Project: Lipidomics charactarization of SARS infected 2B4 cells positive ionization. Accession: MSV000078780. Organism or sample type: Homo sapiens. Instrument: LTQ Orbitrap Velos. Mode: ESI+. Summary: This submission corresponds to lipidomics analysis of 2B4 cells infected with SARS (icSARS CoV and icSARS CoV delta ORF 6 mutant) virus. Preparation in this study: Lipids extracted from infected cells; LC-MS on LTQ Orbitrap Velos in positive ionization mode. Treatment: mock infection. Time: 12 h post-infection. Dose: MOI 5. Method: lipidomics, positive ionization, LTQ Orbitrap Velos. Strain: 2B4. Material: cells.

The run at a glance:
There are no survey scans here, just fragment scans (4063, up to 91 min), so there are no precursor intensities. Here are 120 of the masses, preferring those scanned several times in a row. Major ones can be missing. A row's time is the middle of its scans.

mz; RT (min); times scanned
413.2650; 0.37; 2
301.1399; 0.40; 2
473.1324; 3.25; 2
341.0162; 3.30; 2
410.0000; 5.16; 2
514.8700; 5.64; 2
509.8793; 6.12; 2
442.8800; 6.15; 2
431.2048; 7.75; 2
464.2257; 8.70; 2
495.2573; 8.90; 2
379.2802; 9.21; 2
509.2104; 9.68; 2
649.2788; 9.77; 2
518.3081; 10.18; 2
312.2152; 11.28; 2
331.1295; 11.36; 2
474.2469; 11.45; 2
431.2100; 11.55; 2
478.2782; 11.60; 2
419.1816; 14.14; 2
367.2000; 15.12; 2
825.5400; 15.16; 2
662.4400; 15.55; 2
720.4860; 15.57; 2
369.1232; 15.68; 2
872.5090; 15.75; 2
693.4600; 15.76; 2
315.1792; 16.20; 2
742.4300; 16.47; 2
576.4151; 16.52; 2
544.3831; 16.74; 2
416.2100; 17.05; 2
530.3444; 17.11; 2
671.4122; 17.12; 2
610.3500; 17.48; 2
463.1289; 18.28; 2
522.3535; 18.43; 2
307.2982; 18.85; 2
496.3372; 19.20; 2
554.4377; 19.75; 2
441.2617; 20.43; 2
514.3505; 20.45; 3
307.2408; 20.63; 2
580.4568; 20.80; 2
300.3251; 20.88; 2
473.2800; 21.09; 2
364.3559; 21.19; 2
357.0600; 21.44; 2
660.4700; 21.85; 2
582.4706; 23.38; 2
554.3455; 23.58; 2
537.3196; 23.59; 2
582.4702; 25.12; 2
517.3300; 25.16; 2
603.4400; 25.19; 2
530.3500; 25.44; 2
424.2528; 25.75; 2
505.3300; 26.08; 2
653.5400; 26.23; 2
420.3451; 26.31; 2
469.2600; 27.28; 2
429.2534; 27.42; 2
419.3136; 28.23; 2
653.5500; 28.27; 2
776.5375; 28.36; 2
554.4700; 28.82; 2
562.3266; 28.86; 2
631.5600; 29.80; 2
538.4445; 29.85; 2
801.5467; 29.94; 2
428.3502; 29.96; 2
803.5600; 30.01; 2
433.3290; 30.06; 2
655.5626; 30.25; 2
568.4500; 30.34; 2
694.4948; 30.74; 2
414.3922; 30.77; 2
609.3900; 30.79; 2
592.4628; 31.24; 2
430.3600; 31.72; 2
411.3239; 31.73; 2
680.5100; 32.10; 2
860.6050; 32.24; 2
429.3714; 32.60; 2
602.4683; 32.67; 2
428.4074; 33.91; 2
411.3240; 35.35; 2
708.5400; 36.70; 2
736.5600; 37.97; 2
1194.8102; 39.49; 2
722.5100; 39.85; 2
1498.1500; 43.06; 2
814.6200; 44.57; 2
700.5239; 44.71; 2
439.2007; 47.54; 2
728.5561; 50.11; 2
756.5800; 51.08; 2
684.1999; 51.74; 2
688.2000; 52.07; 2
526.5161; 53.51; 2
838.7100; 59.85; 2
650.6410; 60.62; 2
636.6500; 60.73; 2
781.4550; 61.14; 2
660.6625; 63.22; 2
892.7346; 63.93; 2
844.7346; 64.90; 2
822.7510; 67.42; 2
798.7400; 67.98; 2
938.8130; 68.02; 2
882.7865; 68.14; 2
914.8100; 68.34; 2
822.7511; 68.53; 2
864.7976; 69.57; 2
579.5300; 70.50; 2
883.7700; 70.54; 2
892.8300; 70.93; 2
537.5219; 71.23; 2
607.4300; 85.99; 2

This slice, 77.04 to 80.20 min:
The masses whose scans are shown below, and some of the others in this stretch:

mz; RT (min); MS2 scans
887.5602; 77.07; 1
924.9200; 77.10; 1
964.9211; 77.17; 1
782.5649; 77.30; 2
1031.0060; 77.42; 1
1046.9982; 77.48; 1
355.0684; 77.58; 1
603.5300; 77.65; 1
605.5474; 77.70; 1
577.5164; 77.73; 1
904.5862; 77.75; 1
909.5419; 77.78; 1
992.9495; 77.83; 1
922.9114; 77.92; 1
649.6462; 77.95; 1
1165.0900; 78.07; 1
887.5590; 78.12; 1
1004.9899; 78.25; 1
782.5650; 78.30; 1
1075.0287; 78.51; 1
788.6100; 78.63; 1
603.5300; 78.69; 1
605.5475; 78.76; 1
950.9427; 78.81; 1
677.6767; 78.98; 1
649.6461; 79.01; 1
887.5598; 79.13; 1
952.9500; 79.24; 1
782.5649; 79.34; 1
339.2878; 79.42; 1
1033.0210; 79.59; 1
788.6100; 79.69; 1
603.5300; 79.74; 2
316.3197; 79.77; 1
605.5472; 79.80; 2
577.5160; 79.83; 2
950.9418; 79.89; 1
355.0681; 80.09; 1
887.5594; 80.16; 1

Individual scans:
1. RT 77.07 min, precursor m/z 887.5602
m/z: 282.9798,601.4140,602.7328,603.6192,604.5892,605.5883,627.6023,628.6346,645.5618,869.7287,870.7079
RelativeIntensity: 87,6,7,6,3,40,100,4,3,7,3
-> Best ion formula, uncertain: C47H84O13P+. A better scan would help confirm this.

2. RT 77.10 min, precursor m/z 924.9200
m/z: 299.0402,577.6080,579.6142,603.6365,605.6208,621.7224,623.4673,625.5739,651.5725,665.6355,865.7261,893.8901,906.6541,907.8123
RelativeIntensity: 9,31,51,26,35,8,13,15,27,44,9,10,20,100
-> Best ion formula, uncertain: C59H120NO5+. What was isolated is the M+2 isotope of that ion.

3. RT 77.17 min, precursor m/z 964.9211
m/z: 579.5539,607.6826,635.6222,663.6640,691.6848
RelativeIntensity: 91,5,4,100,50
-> Composition C61H122NO6+; not identified further. A better scan would help confirm this.

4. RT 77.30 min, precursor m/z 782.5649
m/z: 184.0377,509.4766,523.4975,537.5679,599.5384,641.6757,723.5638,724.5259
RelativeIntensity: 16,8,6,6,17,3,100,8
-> A weak lead: PC 34:1, C42H82NO8P, [M+Na]+. A better scan would help confirm this. Estimated probability 0.51.
Annotated peaks:
- 184.0377: C11H6NO2+
- 599.5384: C40H71O3+
- 723.5638: C41H81NaO6P+

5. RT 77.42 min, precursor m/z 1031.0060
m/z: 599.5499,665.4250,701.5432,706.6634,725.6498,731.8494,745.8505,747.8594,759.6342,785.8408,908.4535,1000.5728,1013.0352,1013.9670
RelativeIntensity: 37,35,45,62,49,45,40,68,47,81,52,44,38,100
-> Best ion formula, uncertain: C67H132NO5+.

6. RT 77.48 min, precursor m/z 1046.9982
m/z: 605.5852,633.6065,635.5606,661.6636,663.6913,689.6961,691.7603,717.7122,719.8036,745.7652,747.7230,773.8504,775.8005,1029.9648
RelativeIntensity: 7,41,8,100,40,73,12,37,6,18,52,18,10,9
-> Best ion formula, uncertain: C67H132NO6+.

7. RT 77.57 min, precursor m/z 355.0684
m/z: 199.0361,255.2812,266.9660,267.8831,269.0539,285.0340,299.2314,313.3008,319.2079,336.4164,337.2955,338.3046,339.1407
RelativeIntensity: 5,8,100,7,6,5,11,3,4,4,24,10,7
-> Likely siloxane background ion. A better scan would help confirm this. Estimated probability 0.93.

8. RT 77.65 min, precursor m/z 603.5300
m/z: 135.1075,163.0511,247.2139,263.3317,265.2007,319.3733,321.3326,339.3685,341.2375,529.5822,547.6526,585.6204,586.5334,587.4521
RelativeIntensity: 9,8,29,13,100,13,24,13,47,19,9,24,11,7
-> Best ion formula, uncertain: C39H71O4+. A better scan would help confirm this. Much of the strong signal is not assigned to this ion.

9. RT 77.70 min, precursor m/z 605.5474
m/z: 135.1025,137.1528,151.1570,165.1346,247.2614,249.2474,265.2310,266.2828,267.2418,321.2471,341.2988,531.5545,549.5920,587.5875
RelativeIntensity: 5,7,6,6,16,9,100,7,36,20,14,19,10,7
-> Best ion formula, uncertain: C39H73O4+.

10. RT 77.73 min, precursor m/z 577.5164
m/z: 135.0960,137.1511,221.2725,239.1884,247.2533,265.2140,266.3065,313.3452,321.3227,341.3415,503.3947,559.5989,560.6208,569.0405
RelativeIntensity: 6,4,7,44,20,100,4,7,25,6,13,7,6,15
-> Composition C37H69O4+; not identified further.

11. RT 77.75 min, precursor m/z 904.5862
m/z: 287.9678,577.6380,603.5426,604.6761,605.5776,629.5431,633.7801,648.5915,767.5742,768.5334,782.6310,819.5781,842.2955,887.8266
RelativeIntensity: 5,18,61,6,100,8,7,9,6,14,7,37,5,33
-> Best ion formula, uncertain: C47H87NO13P+. Estimated probability 0.56.
Annotated peaks:
- 648.5915: C41H78NO4+
- 767.5742: C41H84O10P+
- 768.5334: C39H79NO11P+

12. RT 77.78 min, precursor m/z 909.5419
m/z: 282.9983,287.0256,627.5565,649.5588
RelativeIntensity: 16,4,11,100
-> Best ion formula, uncertain: C49H82O13P+. A better scan would help confirm this.

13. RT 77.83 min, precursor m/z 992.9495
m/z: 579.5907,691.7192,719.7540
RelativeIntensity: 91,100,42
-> Best ion formula, uncertain: C63H126NO6+. A better scan would help confirm this. Estimated probability 0.62.

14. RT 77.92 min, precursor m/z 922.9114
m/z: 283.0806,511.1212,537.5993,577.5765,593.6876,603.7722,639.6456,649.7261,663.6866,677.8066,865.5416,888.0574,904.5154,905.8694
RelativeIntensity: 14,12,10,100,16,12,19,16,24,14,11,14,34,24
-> Best ion formula, uncertain: C59H120NO5+.

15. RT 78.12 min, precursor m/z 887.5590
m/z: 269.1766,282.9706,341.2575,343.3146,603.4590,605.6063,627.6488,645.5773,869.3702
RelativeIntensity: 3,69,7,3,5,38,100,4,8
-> Best ion formula, uncertain: C47H84O13P+. A better scan would help confirm this.

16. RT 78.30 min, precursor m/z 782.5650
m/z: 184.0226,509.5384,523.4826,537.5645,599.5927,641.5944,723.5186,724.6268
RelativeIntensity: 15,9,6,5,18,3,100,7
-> A weak lead: PC 36:4, C44H80NO8P, [M+H]+. A better scan would help confirm this. Estimated probability 0.54.
Annotated peaks:
- 184.0226: C7H6NO5+
- 723.5186: C41H74NO7P+•

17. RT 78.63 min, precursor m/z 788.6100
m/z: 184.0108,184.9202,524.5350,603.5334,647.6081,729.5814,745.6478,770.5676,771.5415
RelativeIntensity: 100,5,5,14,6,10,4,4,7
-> Best ion formula, uncertain: C44H87NO8P+. A better scan would help confirm this. Much of the strong signal is not assigned to this ion.

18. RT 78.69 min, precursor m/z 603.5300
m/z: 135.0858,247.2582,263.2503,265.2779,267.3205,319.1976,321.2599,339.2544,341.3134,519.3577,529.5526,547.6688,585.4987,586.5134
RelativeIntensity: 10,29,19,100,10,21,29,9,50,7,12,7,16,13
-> Best ion formula, uncertain: C39H71O4+. A better scan would help confirm this. Much of the strong signal is not assigned to this ion.

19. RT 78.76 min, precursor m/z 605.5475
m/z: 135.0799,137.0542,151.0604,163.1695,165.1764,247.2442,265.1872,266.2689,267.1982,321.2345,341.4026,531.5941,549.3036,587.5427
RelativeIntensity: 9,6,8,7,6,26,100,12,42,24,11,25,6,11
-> Best ion formula, uncertain: C39H73O4+.

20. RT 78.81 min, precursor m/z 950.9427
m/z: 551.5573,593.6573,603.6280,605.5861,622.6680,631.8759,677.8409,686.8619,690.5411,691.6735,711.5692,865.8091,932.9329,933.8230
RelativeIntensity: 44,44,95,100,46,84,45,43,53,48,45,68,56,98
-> Best ion formula, uncertain: C61H124NO5+.

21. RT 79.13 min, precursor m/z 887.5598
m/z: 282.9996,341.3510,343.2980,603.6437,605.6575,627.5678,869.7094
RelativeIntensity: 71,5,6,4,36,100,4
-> Ion C45H85NaO13P+, likely [M+Na]+ of C45H85O13P; structure open. A better scan would help confirm this. Estimated probability 0.75.
Annotated peaks:
- 343.2980: C24H39O+
- 603.6437: C42H83O+

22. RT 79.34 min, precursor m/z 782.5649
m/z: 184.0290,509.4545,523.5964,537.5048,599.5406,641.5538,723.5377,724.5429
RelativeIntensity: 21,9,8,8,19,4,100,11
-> Best ion formula, uncertain: C44H81NO8P+. A better scan would help confirm this.

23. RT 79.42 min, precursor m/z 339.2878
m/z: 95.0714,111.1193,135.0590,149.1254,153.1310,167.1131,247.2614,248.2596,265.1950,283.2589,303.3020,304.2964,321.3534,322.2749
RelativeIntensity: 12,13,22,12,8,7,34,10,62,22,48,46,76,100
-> Composition C21H39O3+; not identified further. A better scan would help confirm this. Much of the strong signal is not assigned to this ion.

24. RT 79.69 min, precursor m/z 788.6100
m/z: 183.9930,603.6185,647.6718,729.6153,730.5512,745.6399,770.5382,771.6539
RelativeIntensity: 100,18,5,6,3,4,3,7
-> Best ion formula, uncertain: C44H87NO8P+. A better scan would help confirm this.

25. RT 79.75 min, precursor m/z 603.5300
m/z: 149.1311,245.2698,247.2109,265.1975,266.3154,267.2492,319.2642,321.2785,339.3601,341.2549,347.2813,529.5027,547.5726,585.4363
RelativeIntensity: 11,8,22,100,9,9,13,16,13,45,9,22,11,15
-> Composition C39H71O4+; not identified further. A better scan would help confirm this.

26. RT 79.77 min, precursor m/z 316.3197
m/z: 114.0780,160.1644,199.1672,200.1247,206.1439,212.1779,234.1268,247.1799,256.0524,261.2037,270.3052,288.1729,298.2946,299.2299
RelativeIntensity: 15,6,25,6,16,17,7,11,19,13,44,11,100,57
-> Best ion formula, uncertain: C19H42NO2+.

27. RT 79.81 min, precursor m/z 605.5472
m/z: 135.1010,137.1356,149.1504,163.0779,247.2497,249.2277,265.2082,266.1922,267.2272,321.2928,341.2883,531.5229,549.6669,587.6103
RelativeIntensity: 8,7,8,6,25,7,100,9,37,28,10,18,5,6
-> Composition C39H73O4+; not identified further. A better scan would help confirm this. Much of the strong signal is not assigned to this ion.

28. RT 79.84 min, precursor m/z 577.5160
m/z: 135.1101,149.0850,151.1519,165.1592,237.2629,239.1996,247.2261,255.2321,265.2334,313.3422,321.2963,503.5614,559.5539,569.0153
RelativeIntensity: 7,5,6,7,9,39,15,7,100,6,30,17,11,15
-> Composition C37H69O4+; not identified further. A better scan would help confirm this.

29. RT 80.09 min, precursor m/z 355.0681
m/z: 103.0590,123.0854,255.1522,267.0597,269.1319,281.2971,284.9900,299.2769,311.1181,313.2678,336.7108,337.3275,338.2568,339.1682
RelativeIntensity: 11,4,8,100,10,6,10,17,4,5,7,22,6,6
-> Likely siloxane background ion. A better scan would help confirm this. Estimated probability 0.93.

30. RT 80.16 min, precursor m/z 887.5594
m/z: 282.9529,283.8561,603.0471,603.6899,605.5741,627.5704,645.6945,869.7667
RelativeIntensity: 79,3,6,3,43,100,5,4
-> A weak lead: PI 38:4, C47H83O13P, [M+H]+. A better scan would help confirm this. Estimated probability 0.68.
Annotated peaks:
- 627.5704: C42H75O3+

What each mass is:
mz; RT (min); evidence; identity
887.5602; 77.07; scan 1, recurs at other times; tentatively C47H84O13P+ (perhaps background, or a peak's tail)
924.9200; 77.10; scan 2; perhaps an isotope peak of C59H120NO5+
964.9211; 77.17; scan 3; probably C61H122NO6+
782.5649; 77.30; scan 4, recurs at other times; tentatively PC 34:1, C42H82NO8P [M+Na]+ (perhaps background, or a peak's tail)
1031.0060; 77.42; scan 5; tentatively C67H132NO5+
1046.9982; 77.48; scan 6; tentatively C67H132NO6+
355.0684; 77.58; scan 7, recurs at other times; probably a siloxane background ion (perhaps background, or a peak's tail)
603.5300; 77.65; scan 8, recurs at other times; tentatively C39H71O4+ (the spectrum may be mixed) (perhaps background, or a peak's tail)
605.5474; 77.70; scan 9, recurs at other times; tentatively C39H73O4+ (perhaps background, or a peak's tail)
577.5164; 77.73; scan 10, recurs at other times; probably C37H69O4+ (perhaps background, or a peak's tail)
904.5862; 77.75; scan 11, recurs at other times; tentatively C47H87NO13P+ (perhaps background, or a peak's tail)
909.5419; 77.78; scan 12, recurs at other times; tentatively C49H82O13P+ (perhaps background, or a peak's tail)
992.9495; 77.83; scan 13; tentatively C63H126NO6+
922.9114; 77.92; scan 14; tentatively C59H120NO5+
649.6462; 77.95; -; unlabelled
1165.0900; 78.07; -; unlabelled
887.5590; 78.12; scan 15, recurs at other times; tentatively C47H84O13P+ (perhaps background, or a peak's tail)
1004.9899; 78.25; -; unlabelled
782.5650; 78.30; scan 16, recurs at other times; tentatively PC 36:4, C44H80NO8P [M+H]+ (perhaps background, or a peak's tail)
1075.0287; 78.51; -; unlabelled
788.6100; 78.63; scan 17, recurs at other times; tentatively C44H87NO8P+ (the spectrum may be mixed) (perhaps background, or a peak's tail)
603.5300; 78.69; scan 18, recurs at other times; tentatively C39H71O4+ (the spectrum may be mixed) (perhaps background, or a peak's tail)
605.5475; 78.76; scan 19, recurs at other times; tentatively C39H73O4+ (perhaps background, or a peak's tail)
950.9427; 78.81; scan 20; tentatively C61H124NO5+
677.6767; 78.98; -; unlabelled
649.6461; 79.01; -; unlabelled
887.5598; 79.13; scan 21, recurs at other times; probably C45H85O13P [M+Na]+ (perhaps background, or a peak's tail)
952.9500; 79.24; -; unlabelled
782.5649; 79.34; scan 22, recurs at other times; tentatively C44H81NO8P+ (perhaps background, or a peak's tail)
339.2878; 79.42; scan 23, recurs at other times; probably C21H39O3+ (the spectrum may be mixed) (perhaps background, or a peak's tail)
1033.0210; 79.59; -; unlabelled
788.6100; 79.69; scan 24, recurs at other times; tentatively C44H87NO8P+ (perhaps background, or a peak's tail)
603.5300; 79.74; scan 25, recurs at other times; probably C39H71O4+ (perhaps background, or a peak's tail)
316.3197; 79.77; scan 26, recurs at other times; tentatively C19H42NO2+ (perhaps background, or a peak's tail)
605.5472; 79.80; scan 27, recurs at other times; probably C39H73O4+ (the spectrum may be mixed) (perhaps background, or a peak's tail)
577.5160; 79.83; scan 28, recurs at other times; probably C37H69O4+ (perhaps background, or a peak's tail)
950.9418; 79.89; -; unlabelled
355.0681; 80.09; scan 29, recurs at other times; probably a siloxane background ion (perhaps background, or a peak's tail)
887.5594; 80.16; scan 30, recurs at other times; tentatively PI 38:4, C47H83O13P [M+H]+ (perhaps background, or a peak's tail)